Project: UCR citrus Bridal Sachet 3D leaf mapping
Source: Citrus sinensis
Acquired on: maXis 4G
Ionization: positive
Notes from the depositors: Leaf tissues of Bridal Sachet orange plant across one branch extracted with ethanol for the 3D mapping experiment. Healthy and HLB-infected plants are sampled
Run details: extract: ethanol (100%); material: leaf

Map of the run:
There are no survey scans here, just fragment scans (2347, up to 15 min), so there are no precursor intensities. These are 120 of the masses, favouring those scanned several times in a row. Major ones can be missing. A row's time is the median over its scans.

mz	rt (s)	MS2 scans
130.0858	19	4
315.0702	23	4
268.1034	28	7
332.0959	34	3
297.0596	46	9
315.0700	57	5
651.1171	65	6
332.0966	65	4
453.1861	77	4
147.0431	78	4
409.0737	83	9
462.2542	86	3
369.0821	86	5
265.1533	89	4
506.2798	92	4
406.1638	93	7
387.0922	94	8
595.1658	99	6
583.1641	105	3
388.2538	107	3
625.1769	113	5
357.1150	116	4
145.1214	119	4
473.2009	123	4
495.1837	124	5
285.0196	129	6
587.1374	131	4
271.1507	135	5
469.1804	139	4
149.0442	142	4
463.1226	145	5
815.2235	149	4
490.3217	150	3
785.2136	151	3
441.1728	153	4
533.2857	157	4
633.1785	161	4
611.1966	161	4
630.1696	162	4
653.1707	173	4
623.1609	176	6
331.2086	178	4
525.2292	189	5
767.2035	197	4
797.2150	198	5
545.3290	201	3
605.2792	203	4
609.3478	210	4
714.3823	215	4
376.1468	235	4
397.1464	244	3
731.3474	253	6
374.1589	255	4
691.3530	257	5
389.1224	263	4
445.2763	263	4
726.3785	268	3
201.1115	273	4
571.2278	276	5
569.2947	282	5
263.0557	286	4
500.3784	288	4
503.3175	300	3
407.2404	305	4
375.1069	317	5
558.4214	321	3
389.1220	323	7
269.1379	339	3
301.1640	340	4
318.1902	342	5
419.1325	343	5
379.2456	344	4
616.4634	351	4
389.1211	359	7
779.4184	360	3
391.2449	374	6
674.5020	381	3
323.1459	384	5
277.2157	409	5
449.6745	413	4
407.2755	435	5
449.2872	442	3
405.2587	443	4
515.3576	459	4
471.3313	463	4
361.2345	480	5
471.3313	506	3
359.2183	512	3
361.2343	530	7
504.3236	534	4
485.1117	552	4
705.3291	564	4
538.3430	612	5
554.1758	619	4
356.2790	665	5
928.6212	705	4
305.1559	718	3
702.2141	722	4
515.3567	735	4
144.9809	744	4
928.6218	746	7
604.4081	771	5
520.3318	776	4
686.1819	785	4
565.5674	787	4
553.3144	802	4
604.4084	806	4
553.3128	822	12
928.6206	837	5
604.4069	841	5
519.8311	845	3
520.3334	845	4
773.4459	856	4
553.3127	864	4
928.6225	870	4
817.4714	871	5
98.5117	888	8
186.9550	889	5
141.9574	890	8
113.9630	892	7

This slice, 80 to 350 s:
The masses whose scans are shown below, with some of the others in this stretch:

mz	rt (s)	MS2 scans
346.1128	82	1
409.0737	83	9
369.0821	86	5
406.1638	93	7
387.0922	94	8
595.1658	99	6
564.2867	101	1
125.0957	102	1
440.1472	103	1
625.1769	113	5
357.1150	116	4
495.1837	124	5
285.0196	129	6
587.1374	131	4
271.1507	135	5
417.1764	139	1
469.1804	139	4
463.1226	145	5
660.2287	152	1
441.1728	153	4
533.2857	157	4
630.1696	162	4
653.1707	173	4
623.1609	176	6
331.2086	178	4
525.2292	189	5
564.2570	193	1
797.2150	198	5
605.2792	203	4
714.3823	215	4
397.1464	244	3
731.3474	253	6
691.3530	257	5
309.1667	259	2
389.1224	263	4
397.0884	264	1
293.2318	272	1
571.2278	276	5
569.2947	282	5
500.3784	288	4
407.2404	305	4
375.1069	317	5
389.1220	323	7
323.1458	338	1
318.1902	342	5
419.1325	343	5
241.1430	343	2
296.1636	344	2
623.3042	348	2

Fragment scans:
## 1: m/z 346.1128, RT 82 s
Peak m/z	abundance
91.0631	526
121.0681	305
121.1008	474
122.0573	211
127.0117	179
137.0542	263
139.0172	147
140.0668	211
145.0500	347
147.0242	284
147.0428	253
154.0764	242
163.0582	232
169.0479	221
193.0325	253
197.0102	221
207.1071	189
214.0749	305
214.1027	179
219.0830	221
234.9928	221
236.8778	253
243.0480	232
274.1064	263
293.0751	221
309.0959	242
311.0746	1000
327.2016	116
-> Precursor loses H2O + NH3 to 311.0746. Fragments with one fitting formula: 121.1008 C9H13+. Formula: undetermined. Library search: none.

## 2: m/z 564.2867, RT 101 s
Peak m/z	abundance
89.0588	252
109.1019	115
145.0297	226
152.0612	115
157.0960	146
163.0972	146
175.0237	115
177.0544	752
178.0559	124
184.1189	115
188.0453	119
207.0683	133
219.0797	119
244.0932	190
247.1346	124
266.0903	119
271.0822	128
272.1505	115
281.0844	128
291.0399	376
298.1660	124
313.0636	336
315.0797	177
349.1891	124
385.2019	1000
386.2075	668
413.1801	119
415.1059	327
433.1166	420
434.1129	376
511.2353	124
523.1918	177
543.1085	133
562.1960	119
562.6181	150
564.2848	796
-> Fragments with one fitting formula: 109.1019 C8H13+, 89.0588 C4H9O2+. Often a marker: 89.0588 (polyethylene glycol unit); isomers are possible. Formula: undetermined. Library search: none.

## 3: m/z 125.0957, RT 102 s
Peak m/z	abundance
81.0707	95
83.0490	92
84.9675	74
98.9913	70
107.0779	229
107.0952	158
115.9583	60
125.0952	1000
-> Likely formula C8H12O ([M+H]+, ion C8H13O+).

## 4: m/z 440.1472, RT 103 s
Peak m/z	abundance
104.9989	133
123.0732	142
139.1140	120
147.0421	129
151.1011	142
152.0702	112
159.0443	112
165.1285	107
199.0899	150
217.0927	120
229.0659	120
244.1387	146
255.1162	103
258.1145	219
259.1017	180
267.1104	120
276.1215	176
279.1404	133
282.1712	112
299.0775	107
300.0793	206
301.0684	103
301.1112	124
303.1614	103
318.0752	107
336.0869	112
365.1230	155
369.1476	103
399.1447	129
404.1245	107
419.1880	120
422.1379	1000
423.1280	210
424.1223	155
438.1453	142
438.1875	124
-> Precursor loses H2O to 422.1379, 2 H2O to 404.1245. Tentative formulas, best first: C19H23FN3O8+ 0.16. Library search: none.

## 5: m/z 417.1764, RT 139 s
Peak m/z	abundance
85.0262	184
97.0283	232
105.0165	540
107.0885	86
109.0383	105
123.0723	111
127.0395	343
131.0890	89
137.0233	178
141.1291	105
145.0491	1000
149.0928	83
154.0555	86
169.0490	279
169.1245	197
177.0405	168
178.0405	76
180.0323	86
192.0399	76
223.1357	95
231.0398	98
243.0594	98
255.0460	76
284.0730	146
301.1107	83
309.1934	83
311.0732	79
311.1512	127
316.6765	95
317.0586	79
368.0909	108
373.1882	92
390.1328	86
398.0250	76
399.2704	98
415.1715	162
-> Fragments with one fitting formula: 105.0165 C3H5O4+. Tentative formulas, best first: C20H25N4O6+ 0.09. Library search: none.

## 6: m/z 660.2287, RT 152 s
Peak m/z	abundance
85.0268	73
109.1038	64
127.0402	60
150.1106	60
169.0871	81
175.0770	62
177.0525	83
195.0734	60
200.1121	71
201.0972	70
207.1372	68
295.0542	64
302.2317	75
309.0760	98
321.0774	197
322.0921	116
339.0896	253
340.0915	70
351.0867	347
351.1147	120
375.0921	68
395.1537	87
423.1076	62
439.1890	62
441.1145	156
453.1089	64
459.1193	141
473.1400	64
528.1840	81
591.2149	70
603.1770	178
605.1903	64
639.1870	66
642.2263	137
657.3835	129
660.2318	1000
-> Precursor loses C5H8O4 to 528.1840. Fragments with one fitting formula: 150.1106 C6H16NO3+. Formula: undetermined. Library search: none.

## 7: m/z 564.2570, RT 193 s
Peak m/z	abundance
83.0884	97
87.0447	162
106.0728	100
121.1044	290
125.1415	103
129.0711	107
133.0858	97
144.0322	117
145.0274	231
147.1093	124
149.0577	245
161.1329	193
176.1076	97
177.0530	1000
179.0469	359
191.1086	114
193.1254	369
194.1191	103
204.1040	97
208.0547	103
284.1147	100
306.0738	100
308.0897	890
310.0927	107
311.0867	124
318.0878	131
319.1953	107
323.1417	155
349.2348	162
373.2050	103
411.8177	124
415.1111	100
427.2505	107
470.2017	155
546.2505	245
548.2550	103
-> Fragments with one fitting formula: 161.1329 C12H17+, 87.0447 C4H7O2+. Formula: undetermined. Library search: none.

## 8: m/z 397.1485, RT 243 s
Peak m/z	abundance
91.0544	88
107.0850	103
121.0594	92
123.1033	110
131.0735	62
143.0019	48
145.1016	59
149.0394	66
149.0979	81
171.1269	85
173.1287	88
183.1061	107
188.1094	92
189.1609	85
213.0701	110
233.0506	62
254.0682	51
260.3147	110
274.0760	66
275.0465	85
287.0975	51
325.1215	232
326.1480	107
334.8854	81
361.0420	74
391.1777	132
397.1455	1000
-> Fragments with one fitting formula: 145.1016 C11H13+, 91.0544 C7H7+. Often a marker: 91.0544 (benzyl or tropylium); isomers are possible. Formula: undetermined. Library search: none.

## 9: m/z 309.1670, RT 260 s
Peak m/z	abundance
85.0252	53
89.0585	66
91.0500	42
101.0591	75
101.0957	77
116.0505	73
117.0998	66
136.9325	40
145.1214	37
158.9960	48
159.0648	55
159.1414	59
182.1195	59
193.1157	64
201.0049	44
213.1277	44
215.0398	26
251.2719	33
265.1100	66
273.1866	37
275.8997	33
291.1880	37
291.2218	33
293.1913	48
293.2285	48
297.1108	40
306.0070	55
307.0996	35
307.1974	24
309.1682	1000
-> Tentative composition C17H25O5+. The call may need more than this one scan.

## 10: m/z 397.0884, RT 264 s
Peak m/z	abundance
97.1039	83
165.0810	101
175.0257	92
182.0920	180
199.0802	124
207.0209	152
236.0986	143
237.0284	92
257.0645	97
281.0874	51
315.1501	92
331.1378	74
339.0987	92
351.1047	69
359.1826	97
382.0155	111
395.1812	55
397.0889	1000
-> Tentative composition C19H18NaO8+. Another ion of the same compound would help confirm this.

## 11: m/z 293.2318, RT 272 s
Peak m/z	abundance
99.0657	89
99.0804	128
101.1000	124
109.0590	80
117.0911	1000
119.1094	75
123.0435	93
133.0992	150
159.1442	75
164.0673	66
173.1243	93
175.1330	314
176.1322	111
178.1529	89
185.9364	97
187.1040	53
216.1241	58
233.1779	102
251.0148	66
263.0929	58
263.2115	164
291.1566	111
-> Likely formula C15H32O5 ([M+H]+, ion C15H33O5+). Estimated probability 0.91. Class: Organooxygen compounds. A better scan would help confirm this.
Possible structures for C15H32O5 [M+H]+ (probability):
- 13% CC(O)COC(C)COC(C)COC(C)COC(C)C
- 3% CC(C)OC(C)COC(C)COC(C)COC(C)CO
- 84% other
Annotated peaks:
- m/z 175.1330 C9H19O3+
- m/z 133.0992 C10H13+
- m/z 117.0911 C6H13O2+
- m/z 99.0804 C6H11O+

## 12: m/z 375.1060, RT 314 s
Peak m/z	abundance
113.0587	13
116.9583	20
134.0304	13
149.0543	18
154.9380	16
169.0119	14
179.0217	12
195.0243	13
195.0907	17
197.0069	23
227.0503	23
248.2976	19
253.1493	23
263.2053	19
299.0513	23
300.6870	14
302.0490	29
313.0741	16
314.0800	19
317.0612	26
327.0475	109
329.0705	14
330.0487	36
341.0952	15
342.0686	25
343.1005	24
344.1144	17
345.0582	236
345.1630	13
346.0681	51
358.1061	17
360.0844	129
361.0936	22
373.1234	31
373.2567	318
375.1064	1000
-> The ion is C19H19O8+. Estimated probability 1.00. Class: Flavonoids.
Annotated peaks:
- m/z 375.1064 C19H19O8+ (precursor)
- m/z 361.0936 C18H17O8+
- m/z 345.0582 C17H13O8+
- m/z 327.0475 C17H11O7+
- m/z 299.0513 C16H11O6+
- m/z 197.0069 C8H5O6+
- m/z 169.0119 C7H5O5+
- m/z 113.0587 C6H9O2+

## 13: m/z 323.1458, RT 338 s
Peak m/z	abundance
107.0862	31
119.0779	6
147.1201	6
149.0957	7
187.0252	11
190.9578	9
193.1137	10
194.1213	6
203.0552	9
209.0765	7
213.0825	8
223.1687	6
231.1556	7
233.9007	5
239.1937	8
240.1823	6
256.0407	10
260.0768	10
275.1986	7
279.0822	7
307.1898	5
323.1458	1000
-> The ion is C15H24NaO6+. Another ion of the same compound would help confirm this.

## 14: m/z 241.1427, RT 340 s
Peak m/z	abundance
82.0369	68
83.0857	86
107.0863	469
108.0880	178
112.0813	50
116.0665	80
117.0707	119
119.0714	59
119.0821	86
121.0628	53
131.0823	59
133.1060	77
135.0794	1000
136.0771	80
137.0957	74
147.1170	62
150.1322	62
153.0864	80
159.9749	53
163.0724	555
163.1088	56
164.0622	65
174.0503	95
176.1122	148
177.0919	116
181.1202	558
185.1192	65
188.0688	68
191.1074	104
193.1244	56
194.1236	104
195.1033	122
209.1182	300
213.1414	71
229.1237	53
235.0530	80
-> Likely formula C13H20O4 ([M+H]+, ion C13H21O4+). Estimated probability 0.87.
Annotated peaks:
- m/z 209.1182 C12H17O3+
- m/z 191.1074 C12H15O2+
- m/z 181.1202 C11H17O2+
- m/z 177.0919 C11H13O2+
- m/z 147.1170 C11H15+
- m/z 137.0957 C9H13O+
- m/z 135.0794 C9H11O+
- m/z 119.0714 C5H11O3+
- m/z 117.0707 C9H9+
- m/z 107.0863 C8H11+
- m/z 83.0857 C6H11+

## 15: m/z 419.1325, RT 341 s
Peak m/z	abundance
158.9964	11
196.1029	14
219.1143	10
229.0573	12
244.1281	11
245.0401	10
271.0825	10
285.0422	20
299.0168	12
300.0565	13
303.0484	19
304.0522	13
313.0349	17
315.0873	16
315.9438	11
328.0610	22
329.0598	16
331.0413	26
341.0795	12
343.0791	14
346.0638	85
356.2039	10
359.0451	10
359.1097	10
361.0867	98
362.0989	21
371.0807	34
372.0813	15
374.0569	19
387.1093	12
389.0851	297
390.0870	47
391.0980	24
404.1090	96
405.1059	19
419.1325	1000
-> Tentatively 7-Hydroxy-3,3',4',5,6,8-hexamethoxyflavone, COc1ccc(-c2oc3c(OC)c(O)c(OC)c(OC)c3c(=O)c2OC)cc1OC or a related isomer (C21H22O9, [M+H]+). Estimated probability 0.52. Class: Flavonoids.
Annotated peaks:
- m/z 419.1325 C21H23O9+ (precursor)
- m/z 391.0980 C19H19O9+
- m/z 389.0851 C19H17O9+
- m/z 387.1093 C20H19O8+
- m/z 343.0791 C18H15O7+
- m/z 331.0413 C16H11O8+
- m/z 315.0873 C17H15O6+
- m/z 303.0484 C15H11O7+

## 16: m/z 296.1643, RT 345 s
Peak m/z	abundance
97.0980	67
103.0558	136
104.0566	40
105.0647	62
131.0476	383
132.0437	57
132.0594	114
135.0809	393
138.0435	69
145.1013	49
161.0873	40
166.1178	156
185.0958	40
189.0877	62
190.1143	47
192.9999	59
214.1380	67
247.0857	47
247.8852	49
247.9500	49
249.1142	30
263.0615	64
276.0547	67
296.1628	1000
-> Tentatively Herclavine, COc1ccc(CCN(C)C(=O)C=Cc2ccccc2)cc1 (C19H21NO2, [M+H]+).

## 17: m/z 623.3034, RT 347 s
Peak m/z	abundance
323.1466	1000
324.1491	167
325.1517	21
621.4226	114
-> Tentative composition C30H48NaO12+. Estimated probability 0.52.

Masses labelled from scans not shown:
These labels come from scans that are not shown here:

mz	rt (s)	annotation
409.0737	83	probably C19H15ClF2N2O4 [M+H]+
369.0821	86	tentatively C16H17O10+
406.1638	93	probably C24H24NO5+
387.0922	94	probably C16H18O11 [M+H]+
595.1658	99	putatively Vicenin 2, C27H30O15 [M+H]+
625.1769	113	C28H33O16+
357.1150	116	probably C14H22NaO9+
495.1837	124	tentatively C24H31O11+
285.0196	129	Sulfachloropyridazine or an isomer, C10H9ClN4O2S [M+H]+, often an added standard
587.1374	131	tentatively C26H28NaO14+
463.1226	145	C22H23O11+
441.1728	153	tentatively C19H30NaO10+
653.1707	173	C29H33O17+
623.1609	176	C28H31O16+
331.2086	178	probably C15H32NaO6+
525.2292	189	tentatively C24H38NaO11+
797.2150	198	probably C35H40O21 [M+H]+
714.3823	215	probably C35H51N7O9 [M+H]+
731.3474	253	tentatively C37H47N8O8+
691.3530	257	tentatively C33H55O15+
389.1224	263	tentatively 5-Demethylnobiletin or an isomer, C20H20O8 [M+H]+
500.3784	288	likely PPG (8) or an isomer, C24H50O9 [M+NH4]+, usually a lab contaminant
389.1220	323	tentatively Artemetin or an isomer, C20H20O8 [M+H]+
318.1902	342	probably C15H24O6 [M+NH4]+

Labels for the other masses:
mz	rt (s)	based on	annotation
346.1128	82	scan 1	unknown
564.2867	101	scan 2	unknown
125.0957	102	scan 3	probably C8H12O [M+H]+
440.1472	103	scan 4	unknown
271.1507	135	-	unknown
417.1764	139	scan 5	unknown
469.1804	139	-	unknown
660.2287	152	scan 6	unknown
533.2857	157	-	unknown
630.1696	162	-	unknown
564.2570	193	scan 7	unknown
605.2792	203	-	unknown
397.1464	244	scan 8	unknown
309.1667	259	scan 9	tentatively C17H25O5+
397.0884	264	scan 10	tentatively C19H18NaO8+
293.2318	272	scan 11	probably C15H32O5 [M+H]+
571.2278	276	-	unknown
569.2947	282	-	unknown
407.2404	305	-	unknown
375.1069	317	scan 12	C19H19O8+
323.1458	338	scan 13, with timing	probably [M+Na]+ of the molecule that gives 318.1902 (C15H24O6)
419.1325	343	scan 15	tentatively 7-Hydroxy-3,3',4',5,6,8-hexamethoxyflavone or an isomer, C21H22O9 [M+H]+
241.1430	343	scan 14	probably C13H20O4 [M+H]+
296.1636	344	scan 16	tentatively Herclavine, C19H21NO2 [M+H]+
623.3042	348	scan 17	tentatively C30H48NaO12+

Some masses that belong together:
- At 342 s, 2 masses probably come from one molecule, C15H24O6: 318.1902 [M+NH4]+ and 323.1458 [M+Na]+.